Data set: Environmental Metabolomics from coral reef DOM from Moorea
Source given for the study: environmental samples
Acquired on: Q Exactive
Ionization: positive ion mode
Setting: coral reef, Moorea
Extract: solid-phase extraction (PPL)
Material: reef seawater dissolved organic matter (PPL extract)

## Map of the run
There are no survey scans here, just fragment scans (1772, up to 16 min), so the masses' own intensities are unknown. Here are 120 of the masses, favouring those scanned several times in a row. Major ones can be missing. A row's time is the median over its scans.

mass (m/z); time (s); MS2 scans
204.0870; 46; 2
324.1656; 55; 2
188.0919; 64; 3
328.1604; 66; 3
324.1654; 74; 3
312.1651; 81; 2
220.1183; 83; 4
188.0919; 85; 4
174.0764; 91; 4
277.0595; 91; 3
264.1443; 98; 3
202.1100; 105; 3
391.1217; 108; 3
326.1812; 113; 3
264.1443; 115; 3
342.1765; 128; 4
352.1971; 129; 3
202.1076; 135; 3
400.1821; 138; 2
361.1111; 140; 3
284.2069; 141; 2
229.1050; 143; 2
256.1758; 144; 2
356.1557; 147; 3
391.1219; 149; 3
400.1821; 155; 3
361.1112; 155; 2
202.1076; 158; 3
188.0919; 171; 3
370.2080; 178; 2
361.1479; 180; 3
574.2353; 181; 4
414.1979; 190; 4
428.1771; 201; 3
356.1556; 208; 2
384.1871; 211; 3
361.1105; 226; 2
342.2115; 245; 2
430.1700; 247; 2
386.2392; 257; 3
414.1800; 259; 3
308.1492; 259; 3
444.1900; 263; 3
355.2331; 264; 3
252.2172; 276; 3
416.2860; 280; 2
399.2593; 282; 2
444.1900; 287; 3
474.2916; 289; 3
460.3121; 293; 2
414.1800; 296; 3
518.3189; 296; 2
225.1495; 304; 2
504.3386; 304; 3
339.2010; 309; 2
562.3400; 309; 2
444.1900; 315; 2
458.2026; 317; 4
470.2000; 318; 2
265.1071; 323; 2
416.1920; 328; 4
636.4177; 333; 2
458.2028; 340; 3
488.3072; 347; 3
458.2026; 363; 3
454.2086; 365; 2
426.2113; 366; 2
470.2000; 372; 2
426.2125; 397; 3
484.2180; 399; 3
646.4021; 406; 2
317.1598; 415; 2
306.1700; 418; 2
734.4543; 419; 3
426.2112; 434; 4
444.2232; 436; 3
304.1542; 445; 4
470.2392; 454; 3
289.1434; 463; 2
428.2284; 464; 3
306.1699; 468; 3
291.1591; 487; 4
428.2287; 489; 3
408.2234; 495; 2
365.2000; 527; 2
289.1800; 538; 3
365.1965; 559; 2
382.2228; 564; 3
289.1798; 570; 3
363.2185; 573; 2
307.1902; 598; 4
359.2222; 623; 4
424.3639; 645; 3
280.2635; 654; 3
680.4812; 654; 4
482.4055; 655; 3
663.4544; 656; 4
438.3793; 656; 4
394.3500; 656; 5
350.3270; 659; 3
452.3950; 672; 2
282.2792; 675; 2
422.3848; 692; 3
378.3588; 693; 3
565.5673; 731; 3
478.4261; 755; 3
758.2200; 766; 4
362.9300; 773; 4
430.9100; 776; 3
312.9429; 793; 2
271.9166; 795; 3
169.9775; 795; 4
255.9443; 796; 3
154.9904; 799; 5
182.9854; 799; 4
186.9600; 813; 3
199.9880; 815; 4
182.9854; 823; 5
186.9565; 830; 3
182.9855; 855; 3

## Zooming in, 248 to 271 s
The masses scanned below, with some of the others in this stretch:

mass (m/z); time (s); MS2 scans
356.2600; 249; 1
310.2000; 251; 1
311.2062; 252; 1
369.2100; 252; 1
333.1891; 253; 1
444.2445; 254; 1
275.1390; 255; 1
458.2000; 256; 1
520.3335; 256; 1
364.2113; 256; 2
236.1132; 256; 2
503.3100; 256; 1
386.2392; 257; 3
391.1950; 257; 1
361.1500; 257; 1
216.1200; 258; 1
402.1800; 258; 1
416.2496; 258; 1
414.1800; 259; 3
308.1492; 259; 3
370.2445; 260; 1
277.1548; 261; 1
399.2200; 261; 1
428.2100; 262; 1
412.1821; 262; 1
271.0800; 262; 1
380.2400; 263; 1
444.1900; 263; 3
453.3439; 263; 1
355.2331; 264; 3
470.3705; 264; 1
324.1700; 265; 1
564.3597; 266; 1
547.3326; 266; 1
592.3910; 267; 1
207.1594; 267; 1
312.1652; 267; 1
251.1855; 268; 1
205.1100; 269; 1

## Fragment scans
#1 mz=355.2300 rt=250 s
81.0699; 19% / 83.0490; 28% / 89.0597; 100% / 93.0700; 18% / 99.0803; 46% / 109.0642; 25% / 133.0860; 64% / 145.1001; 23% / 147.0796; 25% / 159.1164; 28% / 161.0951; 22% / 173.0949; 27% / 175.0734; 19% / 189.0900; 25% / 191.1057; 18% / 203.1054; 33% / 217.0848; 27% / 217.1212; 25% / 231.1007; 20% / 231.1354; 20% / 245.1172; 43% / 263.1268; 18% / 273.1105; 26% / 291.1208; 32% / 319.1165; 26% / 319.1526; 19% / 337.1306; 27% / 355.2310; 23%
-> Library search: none. No formula scored well. Low-mass fragments fit 133.0860 C6H13O3+, 99.0803 C6H11O+, 89.0597 C4H9O2+, 83.0490 C5H7O+, 81.0699 C6H9+.

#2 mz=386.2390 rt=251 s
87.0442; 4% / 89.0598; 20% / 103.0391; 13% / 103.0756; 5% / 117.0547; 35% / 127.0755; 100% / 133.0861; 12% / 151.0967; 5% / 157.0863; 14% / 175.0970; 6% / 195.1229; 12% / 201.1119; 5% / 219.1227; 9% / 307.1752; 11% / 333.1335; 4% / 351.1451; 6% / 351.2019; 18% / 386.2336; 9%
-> Fragment formulas: 351.2019 C16H31O8+, 157.0863 C8H13O3+, 127.0755 C7H11O2+, 117.0547 C5H9O3+, 103.0391 C4H7O3+, 89.0598 C4H9O2+. Likely formula C16H32O9 ([M+NH4]+, ion C16H36NO9+).

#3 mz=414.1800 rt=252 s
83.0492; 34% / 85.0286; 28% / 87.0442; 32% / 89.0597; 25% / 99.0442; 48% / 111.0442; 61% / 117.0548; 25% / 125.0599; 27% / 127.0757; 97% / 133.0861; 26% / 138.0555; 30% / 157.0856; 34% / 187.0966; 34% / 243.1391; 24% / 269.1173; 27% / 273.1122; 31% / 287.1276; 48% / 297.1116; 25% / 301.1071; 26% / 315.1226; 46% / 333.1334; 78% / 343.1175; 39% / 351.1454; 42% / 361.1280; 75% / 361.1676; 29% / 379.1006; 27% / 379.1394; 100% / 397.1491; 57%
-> Likely metal adduct ion. A better scan would help confirm this.

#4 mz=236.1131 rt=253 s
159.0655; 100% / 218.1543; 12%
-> Likely triacetin, CC(=O)OCC(COC(C)=O)OC(C)=O (C9H14O6, [M+NH4]+).
Ranked candidates for C9H14O6 [M+NH4]+: triacetin, CC(=O)OCC(COC(C)=O)OC(C)=O: 80%; 1,1-diacetyloxypropan-2-yl acetate, CC(=O)OC(C)C(OC(C)=O)OC(C)=O: 4%; other: 16%

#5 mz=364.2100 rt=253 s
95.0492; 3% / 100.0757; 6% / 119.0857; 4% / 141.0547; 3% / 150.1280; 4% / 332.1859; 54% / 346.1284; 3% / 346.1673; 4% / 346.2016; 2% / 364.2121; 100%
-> Best ion formula, uncertain: C20H30NO5+.

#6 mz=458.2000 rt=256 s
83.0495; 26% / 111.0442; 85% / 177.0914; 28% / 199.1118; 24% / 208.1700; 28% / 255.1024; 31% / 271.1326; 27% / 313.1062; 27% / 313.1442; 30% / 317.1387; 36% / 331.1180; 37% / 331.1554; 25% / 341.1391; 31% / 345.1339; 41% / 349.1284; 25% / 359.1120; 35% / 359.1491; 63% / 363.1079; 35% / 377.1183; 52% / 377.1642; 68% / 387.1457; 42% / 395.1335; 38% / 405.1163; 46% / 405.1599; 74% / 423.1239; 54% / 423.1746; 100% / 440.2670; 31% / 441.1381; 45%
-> Peaks explained: 395.1335 C19H23O9+, 387.1457 C21H23O7+, 359.1491 C20H23O6+, 345.1339 C19H21O6+, 331.1180 C18H19O6+, 111.0442 C6H7O2+. Composition C21H32NO10+; not identified further.

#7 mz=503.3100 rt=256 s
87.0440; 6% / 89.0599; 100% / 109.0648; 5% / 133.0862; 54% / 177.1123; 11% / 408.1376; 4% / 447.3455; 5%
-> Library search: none. No formula scored well. Low-mass fragments fit 133.0862 C6H13O3+, 109.0648 C7H9O+, 89.0599 C4H9O2+, 87.0440 C4H7O2+.

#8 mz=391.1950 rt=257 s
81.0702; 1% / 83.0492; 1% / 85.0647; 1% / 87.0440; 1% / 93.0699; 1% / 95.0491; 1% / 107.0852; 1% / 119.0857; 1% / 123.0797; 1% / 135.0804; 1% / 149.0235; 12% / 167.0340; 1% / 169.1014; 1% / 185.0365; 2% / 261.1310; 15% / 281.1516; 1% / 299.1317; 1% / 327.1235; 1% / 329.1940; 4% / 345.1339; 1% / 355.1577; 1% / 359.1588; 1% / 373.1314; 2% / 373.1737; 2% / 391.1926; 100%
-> Appears at about the same time as scan 2, and the two masses fit one molecule, C16H32O9, as [M+NH4]+ there and [M+Na]+ here. So this ion is probably C16H32NaO9+.

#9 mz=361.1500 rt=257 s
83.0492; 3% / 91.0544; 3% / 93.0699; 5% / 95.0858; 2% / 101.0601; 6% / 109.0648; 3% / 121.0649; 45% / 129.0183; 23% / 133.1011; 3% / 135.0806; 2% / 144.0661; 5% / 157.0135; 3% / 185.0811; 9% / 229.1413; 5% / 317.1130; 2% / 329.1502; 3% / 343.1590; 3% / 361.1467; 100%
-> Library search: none. Tentative formulas, best first: C16H25O9+ 0.68. If right, neutral C16H24O9, [M+H]+. If C16H25O9+: assigned product ions: 185.0811 C9H13O4+, 129.0183 C5H5O4+, 121.0649 C8H9O+, 101.0601 C5H9O2+.

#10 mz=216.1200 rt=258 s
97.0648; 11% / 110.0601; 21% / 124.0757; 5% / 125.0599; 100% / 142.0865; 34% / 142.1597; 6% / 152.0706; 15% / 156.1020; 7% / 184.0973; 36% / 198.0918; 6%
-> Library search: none. No formula scored well. Low-mass fragments fit 142.0865 C7H12NO2+.

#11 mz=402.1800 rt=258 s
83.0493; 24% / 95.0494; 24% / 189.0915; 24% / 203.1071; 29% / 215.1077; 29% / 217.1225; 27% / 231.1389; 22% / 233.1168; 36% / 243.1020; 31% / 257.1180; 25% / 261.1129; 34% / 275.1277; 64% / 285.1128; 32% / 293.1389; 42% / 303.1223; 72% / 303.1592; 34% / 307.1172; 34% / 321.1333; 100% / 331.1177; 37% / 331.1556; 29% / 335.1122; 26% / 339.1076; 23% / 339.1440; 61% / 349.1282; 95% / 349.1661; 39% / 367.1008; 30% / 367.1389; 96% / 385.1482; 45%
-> Likely calcium adduct ion: CaC17H32NO7+.

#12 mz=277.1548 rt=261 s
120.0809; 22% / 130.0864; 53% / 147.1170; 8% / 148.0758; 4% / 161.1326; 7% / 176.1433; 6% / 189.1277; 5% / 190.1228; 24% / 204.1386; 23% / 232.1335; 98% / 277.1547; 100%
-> Fragments: 232.1335 C14H18NO2+, 204.1386 C13H18NO+, 190.1228 C12H16NO+, 130.0864 C6H12NO2+. Likely formula C15H20N2O3 ([M+H]+, ion C15H21N2O3+).

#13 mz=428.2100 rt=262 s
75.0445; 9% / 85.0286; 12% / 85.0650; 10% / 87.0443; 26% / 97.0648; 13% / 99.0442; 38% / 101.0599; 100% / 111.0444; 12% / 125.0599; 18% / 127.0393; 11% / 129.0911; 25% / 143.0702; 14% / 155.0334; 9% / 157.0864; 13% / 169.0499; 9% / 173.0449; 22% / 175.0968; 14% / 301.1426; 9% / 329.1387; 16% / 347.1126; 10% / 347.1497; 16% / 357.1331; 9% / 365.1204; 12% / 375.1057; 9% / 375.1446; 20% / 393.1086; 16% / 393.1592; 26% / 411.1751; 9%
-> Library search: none. No formula scored well. Low-mass fragments fit 129.0911 C7H13O2+, 125.0599 C7H9O2+, 101.0599 C5H9O2+, 99.0442 C5H7O2+, 87.0443 C4H7O2+.

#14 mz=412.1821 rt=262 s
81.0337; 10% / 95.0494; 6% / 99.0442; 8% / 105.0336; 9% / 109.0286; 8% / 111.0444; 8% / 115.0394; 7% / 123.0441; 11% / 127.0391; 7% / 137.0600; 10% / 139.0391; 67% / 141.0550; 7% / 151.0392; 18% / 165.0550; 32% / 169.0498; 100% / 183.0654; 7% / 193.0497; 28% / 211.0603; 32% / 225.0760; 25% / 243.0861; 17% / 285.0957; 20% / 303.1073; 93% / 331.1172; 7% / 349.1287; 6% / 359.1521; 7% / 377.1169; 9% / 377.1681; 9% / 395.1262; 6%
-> Assigned ions: 303.1073 C13H19O8+, 211.0603 C10H11O5+, 193.0497 C10H9O4+, 169.0498 C8H9O4+, 165.0550 C9H9O3+, 139.0391 C7H7O3+. Likely formula C16H26O11 ([M+NH4]+, ion C16H30NO11+).

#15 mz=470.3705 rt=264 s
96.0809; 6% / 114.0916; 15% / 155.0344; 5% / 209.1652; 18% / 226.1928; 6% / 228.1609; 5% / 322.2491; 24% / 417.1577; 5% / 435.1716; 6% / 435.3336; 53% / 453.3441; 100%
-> Peaks explained: 453.3441 C24H45N4O4+, 435.3336 C24H43N4O3+, 322.2491 C18H32N3O2+, 209.1652 C12H21N2O+. [M+NH4]+ of C24H44N4O4; best candidate, uncertain: O=C1CCCCCNC(=O)CCCCCNC(=O)CCCCCNC(=O)CCCCCN1.
Ranked candidates for C24H44N4O4 [M+NH4]+: O=C1CCCCCNC(=O)CCCCCNC(=O)CCCCCNC(=O)CCCCCN1: 61%; other: 39%

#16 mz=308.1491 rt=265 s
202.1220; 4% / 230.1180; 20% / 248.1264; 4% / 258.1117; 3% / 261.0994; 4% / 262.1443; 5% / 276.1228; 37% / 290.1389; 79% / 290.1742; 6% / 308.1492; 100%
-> Assigned product ions: 290.1389 C16H20NO4+, 276.1228 C15H18NO4+, 262.1443 C15H20NO3+, 230.1180 C14H16NO2+. Likely formula C16H21NO5 ([M+H]+, ion C16H22NO5+).

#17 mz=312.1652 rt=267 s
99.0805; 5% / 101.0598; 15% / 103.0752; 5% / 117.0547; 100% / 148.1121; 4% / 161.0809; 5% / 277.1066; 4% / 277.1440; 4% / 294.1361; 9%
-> Fragment formulas: 161.0809 C7H13O4+, 117.0547 C5H9O3+, 101.0598 C5H9O2+, 99.0805 C6H11O+. Likely formula C12H22O8 ([M+NH4]+, ion C12H26NO8+).

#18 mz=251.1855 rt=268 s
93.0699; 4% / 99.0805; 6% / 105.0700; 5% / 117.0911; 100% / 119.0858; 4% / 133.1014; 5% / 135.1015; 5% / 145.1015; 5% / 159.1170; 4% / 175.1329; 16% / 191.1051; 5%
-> Fragment formulas: 175.1329 C9H19O3+, 117.0911 C6H13O2+. Likely formula C12H26O5 ([M+H]+, ion C12H27O5+). Class: Organooxygen compounds.

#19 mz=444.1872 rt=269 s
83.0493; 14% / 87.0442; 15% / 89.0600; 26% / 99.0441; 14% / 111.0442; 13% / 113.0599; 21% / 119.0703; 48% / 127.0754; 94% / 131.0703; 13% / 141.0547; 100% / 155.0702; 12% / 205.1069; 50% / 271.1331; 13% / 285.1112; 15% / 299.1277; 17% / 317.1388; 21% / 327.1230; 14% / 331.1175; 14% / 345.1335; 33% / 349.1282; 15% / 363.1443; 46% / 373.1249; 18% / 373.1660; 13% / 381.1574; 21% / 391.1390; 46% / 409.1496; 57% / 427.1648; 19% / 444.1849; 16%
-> Assigned ions: 409.1496 C20H25O9+, 141.0547 C7H9O3+, 127.0754 C7H11O2+. Likely formula C20H26O10 ([M+NH4]+, ion C20H30NO10+).

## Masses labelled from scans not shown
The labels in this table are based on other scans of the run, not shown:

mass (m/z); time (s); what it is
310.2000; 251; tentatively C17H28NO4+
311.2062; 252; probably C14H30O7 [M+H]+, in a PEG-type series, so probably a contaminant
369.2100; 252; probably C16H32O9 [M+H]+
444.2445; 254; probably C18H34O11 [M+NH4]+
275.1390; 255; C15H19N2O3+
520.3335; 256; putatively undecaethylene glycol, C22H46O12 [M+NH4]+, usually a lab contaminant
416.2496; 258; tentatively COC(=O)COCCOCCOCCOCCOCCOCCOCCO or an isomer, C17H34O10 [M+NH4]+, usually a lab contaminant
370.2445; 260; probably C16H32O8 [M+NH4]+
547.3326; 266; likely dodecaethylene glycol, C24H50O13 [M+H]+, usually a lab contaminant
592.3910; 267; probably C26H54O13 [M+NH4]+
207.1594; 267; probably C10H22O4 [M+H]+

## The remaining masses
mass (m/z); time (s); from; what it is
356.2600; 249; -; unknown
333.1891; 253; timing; probably [M+Na]+ of the molecule that gives 311.2062 (C14H30O7), in a PEG-type series, so probably a contaminant
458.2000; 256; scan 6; C21H32NO10+
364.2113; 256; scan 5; tentatively C20H30NO5+
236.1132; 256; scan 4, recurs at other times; likely triacetin, C9H14O6 [M+NH4]+ (perhaps background, or a peak's tail)
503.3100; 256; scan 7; unknown
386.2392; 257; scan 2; probably C16H32O9 [M+NH4]+
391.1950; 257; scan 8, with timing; probably [M+Na]+ of the molecule that gives 386.2392 (C16H32O9)
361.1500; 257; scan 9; unknown
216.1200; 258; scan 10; unknown
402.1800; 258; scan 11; probably a calcium adduct ion
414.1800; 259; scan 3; probably a metal adduct ion
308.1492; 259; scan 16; probably C16H21NO5 [M+H]+
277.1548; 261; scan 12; probably C15H20N2O3 [M+H]+
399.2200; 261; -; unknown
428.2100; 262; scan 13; unknown
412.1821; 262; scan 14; probably C16H26O11 [M+NH4]+
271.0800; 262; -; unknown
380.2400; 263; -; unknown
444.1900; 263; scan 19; probably C20H26O10 [M+NH4]+
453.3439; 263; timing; probably [M+H]+ of the molecule that gives 470.3705 (tentatively O=C1CCCCCNC(=O)CCCCCNC(=O)CCCCCNC(=O)CCCCCN1), usually a lab contaminant
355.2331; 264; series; likely a PEG-type polymer or detergent, in a series 44.026 Da apart in neutral mass
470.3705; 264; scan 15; tentatively O=C1CCCCCNC(=O)CCCCCNC(=O)CCCCCNC(=O)CCCCCN1, C24H44N4O4 [M+NH4]+, usually a lab contaminant
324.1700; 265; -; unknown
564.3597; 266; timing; probably [M+NH4]+ of the molecule that gives 547.3326 (likely dodecaethylene glycol), usually a lab contaminant
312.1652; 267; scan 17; probably C12H22O8 [M+NH4]+
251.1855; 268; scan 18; probably C12H26O5 [M+H]+
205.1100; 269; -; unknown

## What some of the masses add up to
- At 252 s, 2 masses probably come from one molecule, C14H30O7, in a PEG-type series, so probably a contaminant: 311.2062 [M+H]+ and 333.1891 [M+Na]+.
- At 257 s, 2 masses probably come from one molecule, C16H32O9: 386.2392 [M+NH4]+ and 391.1950 [M+Na]+.
- At 264 s, 2 masses probably come from one molecule, tentatively O=C1CCCCCNC(=O)CCCCCNC(=O)CCCCCNC(=O)CCCCCN1 (C24H44N4O4), usually a lab contaminant: 470.3705 [M+NH4]+ and 453.3439 [M+H]+.
- At 266 s, 2 masses probably come from one molecule, likely dodecaethylene glycol (C24H50O13), usually a lab contaminant: 547.3326 [M+H]+ and 564.3597 [M+NH4]+.